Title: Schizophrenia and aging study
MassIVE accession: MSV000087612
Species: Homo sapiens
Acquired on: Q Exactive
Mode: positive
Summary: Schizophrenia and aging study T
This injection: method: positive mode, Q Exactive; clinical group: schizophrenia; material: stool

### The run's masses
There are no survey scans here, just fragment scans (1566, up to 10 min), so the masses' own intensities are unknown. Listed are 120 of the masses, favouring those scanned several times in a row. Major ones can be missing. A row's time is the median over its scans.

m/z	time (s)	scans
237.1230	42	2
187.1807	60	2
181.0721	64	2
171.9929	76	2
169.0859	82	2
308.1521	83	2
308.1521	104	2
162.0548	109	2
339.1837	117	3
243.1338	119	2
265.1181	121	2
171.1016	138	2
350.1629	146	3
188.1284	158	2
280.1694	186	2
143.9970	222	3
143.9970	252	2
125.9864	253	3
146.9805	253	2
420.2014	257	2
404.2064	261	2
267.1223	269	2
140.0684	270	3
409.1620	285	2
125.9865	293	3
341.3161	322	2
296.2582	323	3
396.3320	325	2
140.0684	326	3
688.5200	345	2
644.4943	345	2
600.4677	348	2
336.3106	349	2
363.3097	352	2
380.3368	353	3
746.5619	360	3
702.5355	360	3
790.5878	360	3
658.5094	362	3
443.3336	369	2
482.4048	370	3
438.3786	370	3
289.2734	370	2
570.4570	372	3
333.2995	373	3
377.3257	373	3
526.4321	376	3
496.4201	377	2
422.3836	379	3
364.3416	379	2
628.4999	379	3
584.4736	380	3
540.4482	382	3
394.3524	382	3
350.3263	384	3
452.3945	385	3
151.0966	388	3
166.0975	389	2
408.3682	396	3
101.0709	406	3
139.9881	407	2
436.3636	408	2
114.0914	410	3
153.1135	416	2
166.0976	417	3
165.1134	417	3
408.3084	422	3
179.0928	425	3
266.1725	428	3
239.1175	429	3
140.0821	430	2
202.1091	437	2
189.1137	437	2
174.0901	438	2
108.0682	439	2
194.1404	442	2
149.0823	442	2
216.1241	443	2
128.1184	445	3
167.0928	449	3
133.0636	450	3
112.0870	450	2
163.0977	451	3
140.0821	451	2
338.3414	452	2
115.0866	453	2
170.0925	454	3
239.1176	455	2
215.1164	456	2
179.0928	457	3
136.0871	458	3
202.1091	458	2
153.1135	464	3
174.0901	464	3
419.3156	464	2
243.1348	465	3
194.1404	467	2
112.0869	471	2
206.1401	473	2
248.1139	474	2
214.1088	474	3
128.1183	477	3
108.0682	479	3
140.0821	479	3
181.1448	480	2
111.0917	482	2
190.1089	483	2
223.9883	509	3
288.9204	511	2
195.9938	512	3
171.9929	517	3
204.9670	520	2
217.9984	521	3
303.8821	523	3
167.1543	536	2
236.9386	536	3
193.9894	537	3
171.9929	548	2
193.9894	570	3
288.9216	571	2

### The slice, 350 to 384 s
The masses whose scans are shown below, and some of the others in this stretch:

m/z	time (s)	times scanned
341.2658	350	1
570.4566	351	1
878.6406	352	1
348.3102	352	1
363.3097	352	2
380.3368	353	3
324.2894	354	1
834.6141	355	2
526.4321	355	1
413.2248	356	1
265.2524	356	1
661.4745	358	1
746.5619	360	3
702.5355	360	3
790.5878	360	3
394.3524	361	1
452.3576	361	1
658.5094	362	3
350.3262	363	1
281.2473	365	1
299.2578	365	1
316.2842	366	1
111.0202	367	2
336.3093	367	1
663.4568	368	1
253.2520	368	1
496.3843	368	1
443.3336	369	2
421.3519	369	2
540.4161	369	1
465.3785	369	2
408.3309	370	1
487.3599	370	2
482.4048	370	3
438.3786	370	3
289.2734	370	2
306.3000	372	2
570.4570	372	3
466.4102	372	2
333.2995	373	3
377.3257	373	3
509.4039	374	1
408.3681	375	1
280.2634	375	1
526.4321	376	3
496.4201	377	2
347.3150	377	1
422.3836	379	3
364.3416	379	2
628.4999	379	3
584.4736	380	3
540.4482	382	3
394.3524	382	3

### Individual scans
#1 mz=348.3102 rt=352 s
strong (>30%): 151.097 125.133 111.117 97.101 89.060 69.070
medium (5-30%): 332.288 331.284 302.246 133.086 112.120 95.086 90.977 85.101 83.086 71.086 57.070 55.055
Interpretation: C19H42NO4+; most likely C19H38O4 as [M+NH4]+. No structure assigned. Confidence 0.94.
Peak formulas, by exact mass:
- m/z 55.055 C4H7+
- m/z 57.070 C4H9+
- m/z 69.070 C5H9+
- m/z 71.086 C5H11+
- m/z 83.086 C6H11+
- m/z 85.101 C6H13+
- m/z 95.086 C7H11+
- m/z 97.101 C7H13+
- m/z 111.117 C8H15+
- m/z 125.133 C9H17+
- m/z 151.097 C6H15O4+
- m/z 331.284 C19H39O4+ (loss of NH3)

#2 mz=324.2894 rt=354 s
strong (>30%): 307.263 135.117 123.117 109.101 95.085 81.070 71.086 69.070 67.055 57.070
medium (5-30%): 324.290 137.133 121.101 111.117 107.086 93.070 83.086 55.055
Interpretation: Composition C20H38NO2+; not identified further. Confidence 1.00.
Peak formulas, by exact mass:
- m/z 55.055 C4H7+
- m/z 57.070 C4H9+
- m/z 67.055 C5H7+
- m/z 69.070 C5H9+
- m/z 71.086 C5H11+
- m/z 81.070 C6H9+
- m/z 83.086 C6H11+
- m/z 93.070 C7H9+
- m/z 95.085 C7H11+
- m/z 107.086 C8H11+
- m/z 109.101 C8H13+
- m/z 111.117 C8H15+
- m/z 121.101 C9H13+
- m/z 123.117 C9H15+
- m/z 135.117 C10H15+
- m/z 137.133 C10H17+
- m/z 307.263 C20H35O2+ (loss of NH3)
- m/z 324.290 C20H38NO2+ precursor

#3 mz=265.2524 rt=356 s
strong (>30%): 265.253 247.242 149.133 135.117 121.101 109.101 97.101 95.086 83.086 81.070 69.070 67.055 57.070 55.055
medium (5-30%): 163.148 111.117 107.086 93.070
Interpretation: Composition C18H33O+; not identified further. Confidence 1.00.
Peak formulas, by exact mass:
- m/z 55.055 C4H7+
- m/z 57.070 C4H9+
- m/z 67.055 C5H7+
- m/z 69.070 C5H9+
- m/z 81.070 C6H9+
- m/z 83.086 C6H11+
- m/z 93.070 C7H9+
- m/z 95.086 C7H11+
- m/z 97.101 C7H13+
- m/z 107.086 C8H11+
- m/z 109.101 C8H13+
- m/z 111.117 C8H15+
- m/z 121.101 C9H13+
- m/z 135.117 C10H15+
- m/z 149.133 C11H17+
- m/z 163.148 C12H19+
- m/z 247.242 C18H31+ (loss of H2O)
- m/z 265.253 C18H33O+ precursor

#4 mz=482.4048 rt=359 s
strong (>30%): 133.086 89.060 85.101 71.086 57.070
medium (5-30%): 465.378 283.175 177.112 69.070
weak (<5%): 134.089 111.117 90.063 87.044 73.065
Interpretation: C25H56NO7+; most likely C25H52O7 as [M+NH4]+. No structure assigned. Confidence 1.00. Class: Organooxygen compounds.
Peak formulas, by exact mass:
- m/z 57.070 C4H9+
- m/z 69.070 C5H9+
- m/z 71.086 C5H11+
- m/z 85.101 C6H13+
- m/z 283.175 C12H27O7+
- m/z 465.378 C25H53O7+ (loss of NH3)

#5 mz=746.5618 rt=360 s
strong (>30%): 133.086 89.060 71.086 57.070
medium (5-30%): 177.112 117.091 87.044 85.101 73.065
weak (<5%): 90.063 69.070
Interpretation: C37H80NO13+; most likely C37H76O13 as [M+NH4]+. No structure assigned. Confidence 0.98.
Peak formulas, by exact mass:
- m/z 57.070 C4H9+
- m/z 69.070 C5H9+
- m/z 71.086 C5H11+
- m/z 73.065 C4H9O+
- m/z 85.101 C6H13+
- m/z 87.044 C4H7O2+
- m/z 89.060 C4H9O2+
- m/z 117.091 C6H13O2+
- m/z 133.086 C6H13O3+
- m/z 177.112 C8H17O4+

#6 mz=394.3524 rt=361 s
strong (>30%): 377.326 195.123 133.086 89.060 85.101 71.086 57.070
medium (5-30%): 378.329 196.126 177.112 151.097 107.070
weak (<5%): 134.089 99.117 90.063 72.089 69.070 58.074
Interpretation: C21H48NO5+; most likely C21H44O5 as [M+NH4]+. No structure assigned. Confidence 0.99.
Peak formulas, by exact mass:
- m/z 57.070 C4H9+
- m/z 69.070 C5H9+
- m/z 71.086 C5H11+
- m/z 85.101 C6H13+
- m/z 107.070 C4H11O3+
- m/z 151.097 C6H15O4+
- m/z 195.123 C8H19O5+
- m/z 377.326 C21H45O5+ (loss of NH3)

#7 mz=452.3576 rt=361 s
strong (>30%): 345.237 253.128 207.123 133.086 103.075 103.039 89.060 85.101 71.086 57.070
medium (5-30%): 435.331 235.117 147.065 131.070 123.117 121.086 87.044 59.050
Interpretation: C23H50NO7+; most likely C23H46O7 as [M+NH4]+. No structure assigned. Confidence 0.97.
Peak formulas, by exact mass:
- m/z 57.070 C4H9+
- m/z 59.050 C3H7O+
- m/z 71.086 C5H11+
- m/z 85.101 C6H13+
- m/z 87.044 C4H7O2+
- m/z 89.060 C4H9O2+
- m/z 103.039 C4H7O3+
- m/z 103.075 C5H11O2+
- m/z 121.086 C5H13O3+
- m/z 123.117 C9H15+
- m/z 131.070 C6H11O3+
- m/z 133.086 C6H13O3+
- m/z 147.065 C6H11O4+
- m/z 207.123 C9H19O5+
- m/z 235.117 C10H19O6+
- m/z 253.128 C10H21O7+
- m/z 435.331 C23H47O7+ (loss of NH3)

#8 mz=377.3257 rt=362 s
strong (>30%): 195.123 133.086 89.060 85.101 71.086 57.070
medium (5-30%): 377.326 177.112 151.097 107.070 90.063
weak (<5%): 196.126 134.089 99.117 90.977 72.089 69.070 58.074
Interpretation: Composition C21H45O5+; not identified further. Confidence 1.00.
Peak formulas, by exact mass:
- m/z 57.070 C4H9+
- m/z 71.086 C5H11+
- m/z 85.101 C6H13+
- m/z 99.117 C7H15+
- m/z 107.070 C4H11O3+
- m/z 151.097 C6H15O4+
- m/z 195.123 C8H19O5+
- m/z 377.326 C21H45O5+ precursor

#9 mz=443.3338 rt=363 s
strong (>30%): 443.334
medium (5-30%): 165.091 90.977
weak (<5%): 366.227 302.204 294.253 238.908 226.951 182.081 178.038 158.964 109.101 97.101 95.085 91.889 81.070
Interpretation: C23H48NaO6+; most likely C23H48O6 as [M+Na]+. No structure assigned. Another ion of the same compound would help confirm this. Confidence 0.92.
Peak formulas, by exact mass:
- m/z 95.085 C7H11+
- m/z 97.101 C7H13+
- m/z 109.101 C8H13+
- m/z 165.091 C10H13O2+
- m/z 443.334 C23H48NaO6+ precursor

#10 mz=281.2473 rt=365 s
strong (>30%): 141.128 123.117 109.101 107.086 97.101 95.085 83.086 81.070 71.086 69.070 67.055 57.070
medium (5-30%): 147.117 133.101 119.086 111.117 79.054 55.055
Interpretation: Composition C18H33O2+; not identified further. Confidence 1.00.
Peak formulas, by exact mass:
- m/z 55.055 C4H7+
- m/z 57.070 C4H9+
- m/z 67.055 C5H7+
- m/z 69.070 C5H9+
- m/z 71.086 C5H11+
- m/z 79.054 C6H7+
- m/z 81.070 C6H9+
- m/z 83.086 C6H11+
- m/z 95.085 C7H11+
- m/z 97.101 C7H13+
- m/z 107.086 C8H11+
- m/z 109.101 C8H13+
- m/z 111.117 C8H15+
- m/z 119.086 C9H11+
- m/z 123.117 C9H15+
- m/z 133.101 C10H13+
- m/z 141.128 C9H17O+
- m/z 147.117 C11H15+

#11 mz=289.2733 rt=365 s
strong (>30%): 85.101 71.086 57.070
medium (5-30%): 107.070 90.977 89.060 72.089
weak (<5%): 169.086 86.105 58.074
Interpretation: C17H37O3+; most likely C17H36O3 as [M+H]+. No structure assigned. Confidence 0.99. Class: Organooxygen compounds.
Peak formulas, by exact mass:
- m/z 57.070 C4H9+
- m/z 71.086 C5H11+
- m/z 85.101 C6H13+
- m/z 107.070 C4H11O3+
Candidates for C17H36O3 [M+H]+, with the chance of each:
- 2-(2-tridecoxyethoxy)ethanol, CCCCCCCCCCCCCOCCOCCO 0.27
- other 0.73

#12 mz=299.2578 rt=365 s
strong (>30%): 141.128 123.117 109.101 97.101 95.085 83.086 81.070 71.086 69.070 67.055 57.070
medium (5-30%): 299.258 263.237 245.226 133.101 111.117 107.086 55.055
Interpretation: Composition C18H35O3+; not identified further. Confidence 1.00. Class: Fatty Acyls.
Peak formulas, by exact mass:
- m/z 55.055 C4H7+
- m/z 57.070 C4H9+
- m/z 67.055 C5H7+
- m/z 69.070 C5H9+
- m/z 71.086 C5H11+
- m/z 81.070 C6H9+
- m/z 83.086 C6H11+
- m/z 95.085 C7H11+
- m/z 97.101 C7H13+
- m/z 107.086 C8H11+
- m/z 109.101 C8H13+
- m/z 111.117 C8H15+
- m/z 123.117 C9H15+
- m/z 133.101 C10H13+
- m/z 141.128 C9H17O+
- m/z 245.226 C18H29+ (loss of 3 H2O)
- m/z 263.237 C18H31O+ (loss of 2 H2O)
- m/z 299.258 C18H35O3+ precursor

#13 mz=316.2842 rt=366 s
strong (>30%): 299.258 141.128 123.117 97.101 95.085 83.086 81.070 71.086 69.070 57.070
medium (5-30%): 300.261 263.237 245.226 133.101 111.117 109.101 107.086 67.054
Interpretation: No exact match. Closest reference: Neodihydroprotolichesterinic acid, CC1C(=O)OC(CCCCCCCCCC(C)(C)C)C1C(=O)O ([M+NH4]+ 344.2795), shifted by -27.9949 (-CO). So [M+NH4]+ of C18H34O3. The formula is firmer than the structure.
Peak formulas, by exact mass:
- m/z 57.070 C4H9+
- m/z 67.054 C5H7+
- m/z 69.070 C5H9+
- m/z 71.086 C5H11+
- m/z 81.070 C6H9+
- m/z 83.086 C6H11+
- m/z 95.085 C7H11+
- m/z 97.101 C7H13+
- m/z 107.086 C8H11+
- m/z 109.101 C8H13+
- m/z 111.117 C8H15+
- m/z 123.117 C9H15+
- m/z 133.101 C10H13+
- m/z 245.226 C18H29+
- m/z 263.237 C18H31O+ (loss of 2 H2O + NH3)
- m/z 299.258 C18H35O3+ (loss of NH3)

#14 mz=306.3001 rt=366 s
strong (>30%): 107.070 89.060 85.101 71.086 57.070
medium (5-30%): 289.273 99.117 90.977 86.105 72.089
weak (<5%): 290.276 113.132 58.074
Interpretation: Comes out with scan 11, and together they fit one molecule, C17H36O3, as [M+H]+ there and [M+NH4]+ here. So this ion is probably C17H40NO3+.
Peak formulas, by exact mass:
- m/z 57.070 C4H9+
- m/z 71.086 C5H11+
- m/z 85.101 C6H13+
- m/z 99.117 C7H15+
- m/z 107.070 C4H11O3+
- m/z 289.273 C17H37O3+ (loss of NH3)
Candidates for C17H36O3 [M+NH4]+, with the chance of each:
- 2-(2-tridecoxyethoxy)ethanol, CCCCCCCCCCCCCOCCOCCO 0.16
- other 0.84

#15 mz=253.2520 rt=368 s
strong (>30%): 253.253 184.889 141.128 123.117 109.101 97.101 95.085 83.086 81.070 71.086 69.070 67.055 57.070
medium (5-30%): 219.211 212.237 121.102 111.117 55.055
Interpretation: Composition C17H33O+; not identified further. Confidence 1.00. Class: Fatty Acyls.
Peak formulas, by exact mass:
- m/z 55.055 C4H7+
- m/z 57.070 C4H9+
- m/z 67.055 C5H7+
- m/z 69.070 C5H9+
- m/z 71.086 C5H11+
- m/z 81.070 C6H9+
- m/z 83.086 C6H11+
- m/z 95.085 C7H11+
- m/z 97.101 C7H13+
- m/z 109.101 C8H13+
- m/z 111.117 C8H15+
- m/z 121.102 C9H13+
- m/z 123.117 C9H15+
- m/z 141.128 C9H17O+
- m/z 219.211 C16H27+
- m/z 253.253 C17H33O+ precursor

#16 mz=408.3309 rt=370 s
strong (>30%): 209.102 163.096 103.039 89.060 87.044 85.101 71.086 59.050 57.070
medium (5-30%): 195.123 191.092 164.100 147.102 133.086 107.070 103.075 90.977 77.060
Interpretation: C21H46NO6+; most likely C21H42O6 as [M+NH4]+. No structure assigned. Confidence 0.99.
Peak formulas, by exact mass:
- m/z 57.070 C4H9+
- m/z 59.050 C3H7O+
- m/z 71.086 C5H11+
- m/z 77.060 C3H9O2+
- m/z 85.101 C6H13+
- m/z 87.044 C4H7O2+
- m/z 103.039 C4H7O3+
- m/z 103.075 C5H11O2+
- m/z 107.070 C4H11O3+
- m/z 147.102 C7H15O3+
- m/z 163.096 C7H15O4+
- m/z 191.092 C8H15O5+
- m/z 195.123 C8H19O5+
- m/z 209.102 C8H17O6+

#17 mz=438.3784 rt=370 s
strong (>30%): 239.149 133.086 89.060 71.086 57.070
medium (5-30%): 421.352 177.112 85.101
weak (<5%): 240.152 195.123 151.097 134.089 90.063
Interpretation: Comes out with scan 9, and together they fit one molecule, C23H48O6, as [M+Na]+ there and [M+NH4]+ here. That would make the ion C23H52NO6+.
Peak formulas, by exact mass:
- m/z 57.070 C4H9+
- m/z 71.086 C5H11+
- m/z 85.101 C6H13+
- m/z 151.097 C6H15O4+
- m/z 239.149 C10H23O6+
- m/z 421.352 C23H49O6+ (loss of NH3)

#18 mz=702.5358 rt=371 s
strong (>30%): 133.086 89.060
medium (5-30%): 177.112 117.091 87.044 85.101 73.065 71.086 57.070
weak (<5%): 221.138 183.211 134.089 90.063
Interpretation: C35H76NO12+; most likely C35H72O12 as [M+NH4]+. No structure assigned. Confidence 0.96.
Peak formulas, by exact mass:
- m/z 57.070 C4H9+
- m/z 71.086 C5H11+
- m/z 73.065 C4H9O+
- m/z 85.101 C6H13+
- m/z 87.044 C4H7O2+
- m/z 89.060 C4H9O2+
- m/z 117.091 C6H13O2+
- m/z 133.086 C6H13O3+
- m/z 177.112 C8H17O4+
- m/z 221.138 C10H21O5+

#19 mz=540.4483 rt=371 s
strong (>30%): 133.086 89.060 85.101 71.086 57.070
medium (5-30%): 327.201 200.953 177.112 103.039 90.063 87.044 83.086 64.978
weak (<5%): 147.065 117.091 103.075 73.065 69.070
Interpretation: C28H62NO8+; most likely C28H58O8 as [M+NH4]+. No structure assigned. Confidence 0.99.
Peak formulas, by exact mass:
- m/z 57.070 C4H9+
- m/z 69.070 C5H9+
- m/z 71.086 C5H11+
- m/z 73.065 C4H9O+
- m/z 83.086 C6H11+
- m/z 85.101 C6H13+
- m/z 87.044 C4H7O2+
- m/z 103.039 C4H7O3+
- m/z 103.075 C5H11O2+
- m/z 117.091 C6H13O2+
- m/z 147.065 C6H11O4+
- m/z 327.201 C14H31O8+
Candidates for C28H58O8 [M+NH4]+, with the chance of each:
- CCCCCCCCCCCCCCOCCOCCOCCOCCOCCOCCOCCO 0.48
- other 0.52

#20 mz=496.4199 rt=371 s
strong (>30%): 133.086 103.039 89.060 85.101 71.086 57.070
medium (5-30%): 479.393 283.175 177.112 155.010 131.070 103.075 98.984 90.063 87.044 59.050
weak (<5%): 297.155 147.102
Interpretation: C26H58NO7+; most likely C26H54O7 as [M+NH4]+. No structure assigned. Confidence 0.98.
Peak formulas, by exact mass:
- m/z 57.070 C4H9+
- m/z 59.050 C3H7O+
- m/z 71.086 C5H11+
- m/z 85.101 C6H13+
- m/z 87.044 C4H7O2+
- m/z 103.039 C4H7O3+
- m/z 103.075 C5H11O2+
- m/z 131.070 C6H11O3+
- m/z 147.102 C7H15O3+
- m/z 283.175 C12H27O7+
- m/z 479.393 C26H55O7+ (loss of NH3)
Candidates for C26H54O7 [M+NH4]+, with the chance of each:
- 3,6,9,12,15,18-Hexaoxadotriacontan-1-ol, CCCCCCCCCCCCCCOCCOCCOCCOCCOCCOCCO 0.48
- other 0.52

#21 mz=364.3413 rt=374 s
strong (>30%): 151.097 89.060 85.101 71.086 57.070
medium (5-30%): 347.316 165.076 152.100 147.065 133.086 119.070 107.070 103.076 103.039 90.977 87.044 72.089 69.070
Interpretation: C20H46NO4+; most likely C20H42O4 as [M+NH4]+. No structure assigned. Confidence 0.99. Class: Organooxygen compounds.
Peak formulas, by exact mass:
- m/z 57.070 C4H9+
- m/z 69.070 C5H9+
- m/z 71.086 C5H11+
- m/z 85.101 C6H13+
- m/z 87.044 C4H7O2+
- m/z 103.039 C4H7O3+
- m/z 103.076 C5H11O2+
- m/z 107.070 C4H11O3+
- m/z 119.070 C5H11O3+
- m/z 151.097 C6H15O4+
- m/z 347.316 C20H43O4+ (loss of NH3)
Candidates for C20H42O4 [M+NH4]+, with the chance of each:
- 2-[2-(2-tetradecoxyethoxy)ethoxy]ethanol, CCCCCCCCCCCCCCOCCOCCOCCO 0.44
- other 0.56

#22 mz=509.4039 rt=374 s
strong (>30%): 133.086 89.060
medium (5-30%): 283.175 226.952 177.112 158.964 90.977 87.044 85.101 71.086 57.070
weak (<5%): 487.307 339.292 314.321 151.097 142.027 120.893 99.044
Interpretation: C27H57O8+; most likely C27H56O8 as [M+H]+. No structure assigned. Confidence 0.92. Class: Organooxygen compounds.
Peak formulas, by exact mass:
- m/z 57.070 C4H9+
- m/z 71.086 C5H11+
- m/z 85.101 C6H13+
- m/z 87.044 C4H7O2+
- m/z 99.044 C5H7O2+
- m/z 283.175 C12H27O7+
Candidates for C27H56O8 [M+H]+, with the chance of each:
- CCCCCCCCCCCCCOCCOCCOCCOCCOCCOCCOCCO 0.28
- CCCCCCCCCCCCOCC(C)OCCOCCOCCOCCOCCOCCO 0.16
- other 0.56

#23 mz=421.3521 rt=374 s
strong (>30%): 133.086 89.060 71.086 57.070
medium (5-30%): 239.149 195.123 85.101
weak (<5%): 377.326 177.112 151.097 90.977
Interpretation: Appears at about the same time as scan 9, and together they fit one molecule, C23H48O6, as [M+Na]+ there and [M+H]+ here. That would make the ion C23H49O6+.
Peak formulas, by exact mass:
- m/z 57.070 C4H9+
- m/z 71.086 C5H11+
- m/z 85.101 C6H13+
- m/z 195.123 C8H19O5+
- m/z 239.149 C10H23O6+
- m/z 377.326 C21H45O5+ (loss of C2H4O)
Candidates for C23H48O6 [M+H]+, with the chance of each:
- 2-[2-[2-[2-(2-tridecoxyethoxy)ethoxy]ethoxy]ethoxy]ethanol, CCCCCCCCCCCCCOCCOCCOCCOCCOCCO 0.48
- other 0.52

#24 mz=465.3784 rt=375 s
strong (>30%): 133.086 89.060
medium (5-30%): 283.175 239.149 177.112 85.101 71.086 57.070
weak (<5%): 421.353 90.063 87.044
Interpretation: This mass peaks at the same time as that of scan 4, and the two masses fit one molecule, C25H52O7, as [M+NH4]+ there and [M+H]+ here. That would make the ion C25H53O7+.
Peak formulas, by exact mass:
- m/z 57.070 C4H9+
- m/z 71.086 C5H11+
- m/z 85.101 C6H13+
- m/z 87.044 C4H7O2+
- m/z 239.149 C10H23O6+
- m/z 283.175 C12H27O7+
- m/z 421.353 C23H49O6+ (loss of C2H4O)

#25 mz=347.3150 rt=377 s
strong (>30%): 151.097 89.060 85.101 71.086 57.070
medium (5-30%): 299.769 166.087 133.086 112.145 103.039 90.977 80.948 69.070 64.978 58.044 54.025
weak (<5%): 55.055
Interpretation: Comes out with scan 21, and the two masses fit one molecule, C20H42O4, as [M+NH4]+ there and [M+H]+ here. Tentatively 2-[2-(2-tetradecoxyethoxy)ethoxy]ethanol, CCCCCCCCCCCCCCOCCOCCOCCO or a related isomer (C20H42O4, [M+H]+). Confidence 0.68.
Peak formulas, by exact mass:
- m/z 55.055 C4H7+
- m/z 57.070 C4H9+
- m/z 69.070 C5H9+
- m/z 71.086 C5H11+
- m/z 85.101 C6H13+
- m/z 103.039 C4H7O3+
- m/z 151.097 C6H15O4+

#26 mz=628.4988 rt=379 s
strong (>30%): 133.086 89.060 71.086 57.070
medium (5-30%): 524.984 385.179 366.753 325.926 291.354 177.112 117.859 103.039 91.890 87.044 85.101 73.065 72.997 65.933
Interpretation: C32H70NO10+; most likely C32H66O10 as [M+NH4]+. No structure assigned. Confidence 0.93. Class: Organooxygen compounds.
Peak formulas, by exact mass:
- m/z 57.070 C4H9+
- m/z 71.086 C5H11+
- m/z 73.065 C4H9O+
- m/z 85.101 C6H13+
- m/z 87.044 C4H7O2+
- m/z 89.060 C4H9O2+
- m/z 103.039 C4H7O3+
- m/z 133.086 C6H13O3+
- m/z 177.112 C8H17O4+
Candidates for C32H66O10 [M+NH4]+, with the chance of each:
- CCCCCCCCCCCCCCOCCOCCOCCOCCOCCOCCOCCOCCOCCO 0.50
- other 0.50

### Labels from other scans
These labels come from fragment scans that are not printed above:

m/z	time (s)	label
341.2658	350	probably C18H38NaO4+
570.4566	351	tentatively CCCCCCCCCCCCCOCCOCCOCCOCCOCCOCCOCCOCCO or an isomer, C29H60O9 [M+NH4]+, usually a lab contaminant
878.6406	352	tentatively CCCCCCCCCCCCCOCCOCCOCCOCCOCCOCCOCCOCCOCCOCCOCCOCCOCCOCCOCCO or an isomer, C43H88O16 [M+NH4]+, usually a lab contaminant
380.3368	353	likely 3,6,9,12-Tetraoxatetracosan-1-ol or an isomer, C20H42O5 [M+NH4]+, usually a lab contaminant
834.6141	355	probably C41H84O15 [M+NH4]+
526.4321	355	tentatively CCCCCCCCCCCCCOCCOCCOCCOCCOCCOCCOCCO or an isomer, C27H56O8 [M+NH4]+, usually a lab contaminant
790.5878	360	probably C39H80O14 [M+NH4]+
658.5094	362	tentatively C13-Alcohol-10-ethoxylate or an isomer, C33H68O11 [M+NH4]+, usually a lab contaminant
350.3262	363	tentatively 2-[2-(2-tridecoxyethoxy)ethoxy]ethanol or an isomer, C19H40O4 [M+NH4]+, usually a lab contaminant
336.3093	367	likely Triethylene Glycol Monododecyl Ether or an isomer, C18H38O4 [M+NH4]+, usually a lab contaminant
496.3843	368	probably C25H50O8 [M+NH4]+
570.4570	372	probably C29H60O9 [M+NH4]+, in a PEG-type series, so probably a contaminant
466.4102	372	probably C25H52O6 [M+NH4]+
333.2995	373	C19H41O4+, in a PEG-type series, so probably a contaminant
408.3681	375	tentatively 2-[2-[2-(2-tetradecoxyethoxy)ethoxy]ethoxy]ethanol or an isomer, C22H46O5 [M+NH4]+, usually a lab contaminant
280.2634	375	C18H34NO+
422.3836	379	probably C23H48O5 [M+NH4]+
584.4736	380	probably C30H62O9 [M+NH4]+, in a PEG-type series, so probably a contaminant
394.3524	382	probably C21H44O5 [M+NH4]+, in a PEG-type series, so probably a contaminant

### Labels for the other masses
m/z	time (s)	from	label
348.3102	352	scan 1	probably C19H38O4 [M+NH4]+
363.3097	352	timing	probably [M+H]+ of the molecule that gives 380.3368 (likely 3,6,9,12-Tetraoxatetracosan-1-ol or an isomer), usually a lab contaminant
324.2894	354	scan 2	C20H38NO2+
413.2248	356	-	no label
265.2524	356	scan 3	C18H33O+
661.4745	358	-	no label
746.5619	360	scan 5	probably C37H76O13 [M+NH4]+
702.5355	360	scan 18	probably C35H72O12 [M+NH4]+
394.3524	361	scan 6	probably C21H44O5 [M+NH4]+, in a PEG-type series, so probably a contaminant
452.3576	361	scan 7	probably C23H46O7 [M+NH4]+
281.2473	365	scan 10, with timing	probably [M+H-H2O]+ of the molecule that gives 316.2842 (C18H34O3)
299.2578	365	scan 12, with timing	probably [M+H]+ of the molecule that gives 316.2842 (C18H34O3)
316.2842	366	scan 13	probably C18H34O3 [M+NH4]+
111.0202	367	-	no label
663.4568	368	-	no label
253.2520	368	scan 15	C17H33O+
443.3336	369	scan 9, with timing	probably [M+Na]+ of the molecule that gives 421.3519 (C23H48O6), in a PEG-type series, so probably a contaminant
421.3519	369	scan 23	probably C23H48O6 [M+H]+, in a PEG-type series, so probably a contaminant
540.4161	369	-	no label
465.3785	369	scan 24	probably C25H52O7 [M+H]+, in a PEG-type series, so probably a contaminant
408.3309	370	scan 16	probably C21H42O6 [M+NH4]+
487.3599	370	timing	probably [M+Na]+ of the molecule that gives 465.3785 (C25H52O7), in a PEG-type series, so probably a contaminant
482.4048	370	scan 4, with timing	probably [M+NH4]+ of the molecule that gives 465.3785 (C25H52O7), in a PEG-type series, so probably a contaminant
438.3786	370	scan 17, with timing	probably [M+NH4]+ of the molecule that gives 421.3519 (C23H48O6), in a PEG-type series, so probably a contaminant
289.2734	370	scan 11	probably C17H36O3 [M+H]+, in a PEG-type series, so probably a contaminant
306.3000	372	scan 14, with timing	probably [M+NH4]+ of the molecule that gives 289.2734 (C17H36O3), in a PEG-type series, so probably a contaminant
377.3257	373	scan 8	C21H45O5+, in a PEG-type series, so probably a contaminant
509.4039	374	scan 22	probably C27H56O8 [M+H]+, in a PEG-type series, so probably a contaminant
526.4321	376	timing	probably [M+NH4]+ of the molecule that gives 509.4039 (C27H56O8), in a PEG-type series, so probably a contaminant
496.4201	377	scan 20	probably C26H54O7 [M+NH4]+, in a PEG-type series, so probably a contaminant
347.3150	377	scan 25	tentatively 2-[2-(2-tetradecoxyethoxy)ethoxy]ethanol or an isomer, C20H42O4 [M+H]+, usually a lab contaminant
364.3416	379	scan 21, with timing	probably [M+NH4]+ of the molecule that gives 347.3150 (tentatively 2-[2-(2-tetradecoxyethoxy)ethoxy]ethanol or an isomer), usually a lab contaminant
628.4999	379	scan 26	probably C32H66O10 [M+NH4]+, in a PEG-type series, so probably a contaminant
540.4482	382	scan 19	probably C28H58O8 [M+NH4]+, in a PEG-type series, so probably a contaminant

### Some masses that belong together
- At 353 s, 2 masses probably come from one molecule, likely 3,6,9,12-Tetraoxatetracosan-1-ol or an isomer (C20H42O5), usually a lab contaminant: 380.3368 [M+NH4]+ and 363.3097 [M+H]+.
- At 366 s, 3 masses probably come from one molecule, C18H34O3: 316.2842 [M+NH4]+, 299.2578 [M+H]+ and 281.2473 [M+H-H2O]+.
- At 369 s, 3 masses probably come from one molecule, C23H48O6, in a PEG-type series, so probably a contaminant: 421.3519 [M+H]+, 443.3336 [M+Na]+ and 438.3786 [M+NH4]+.
- At 369 s, 3 masses probably come from one molecule, C25H52O7, in a PEG-type series, so probably a contaminant: 465.3785 [M+H]+, 487.3599 [M+Na]+ and 482.4048 [M+NH4]+.
- At 370 s, 2 masses probably come from one molecule, C17H36O3, in a PEG-type series, so probably a contaminant: 289.2734 [M+H]+ and 306.3000 [M+NH4]+.
- At 374 s, 2 masses probably come from one molecule, C27H56O8, in a PEG-type series, so probably a contaminant: 509.4039 [M+H]+ and 526.4321 [M+NH4]+.
- At 377 s, 2 masses probably come from one molecule, tentatively 2-[2-(2-tetradecoxyethoxy)ethoxy]ethanol or an isomer (C20H42O4), usually a lab contaminant: 347.3150 [M+H]+ and 364.3416 [M+NH4]+.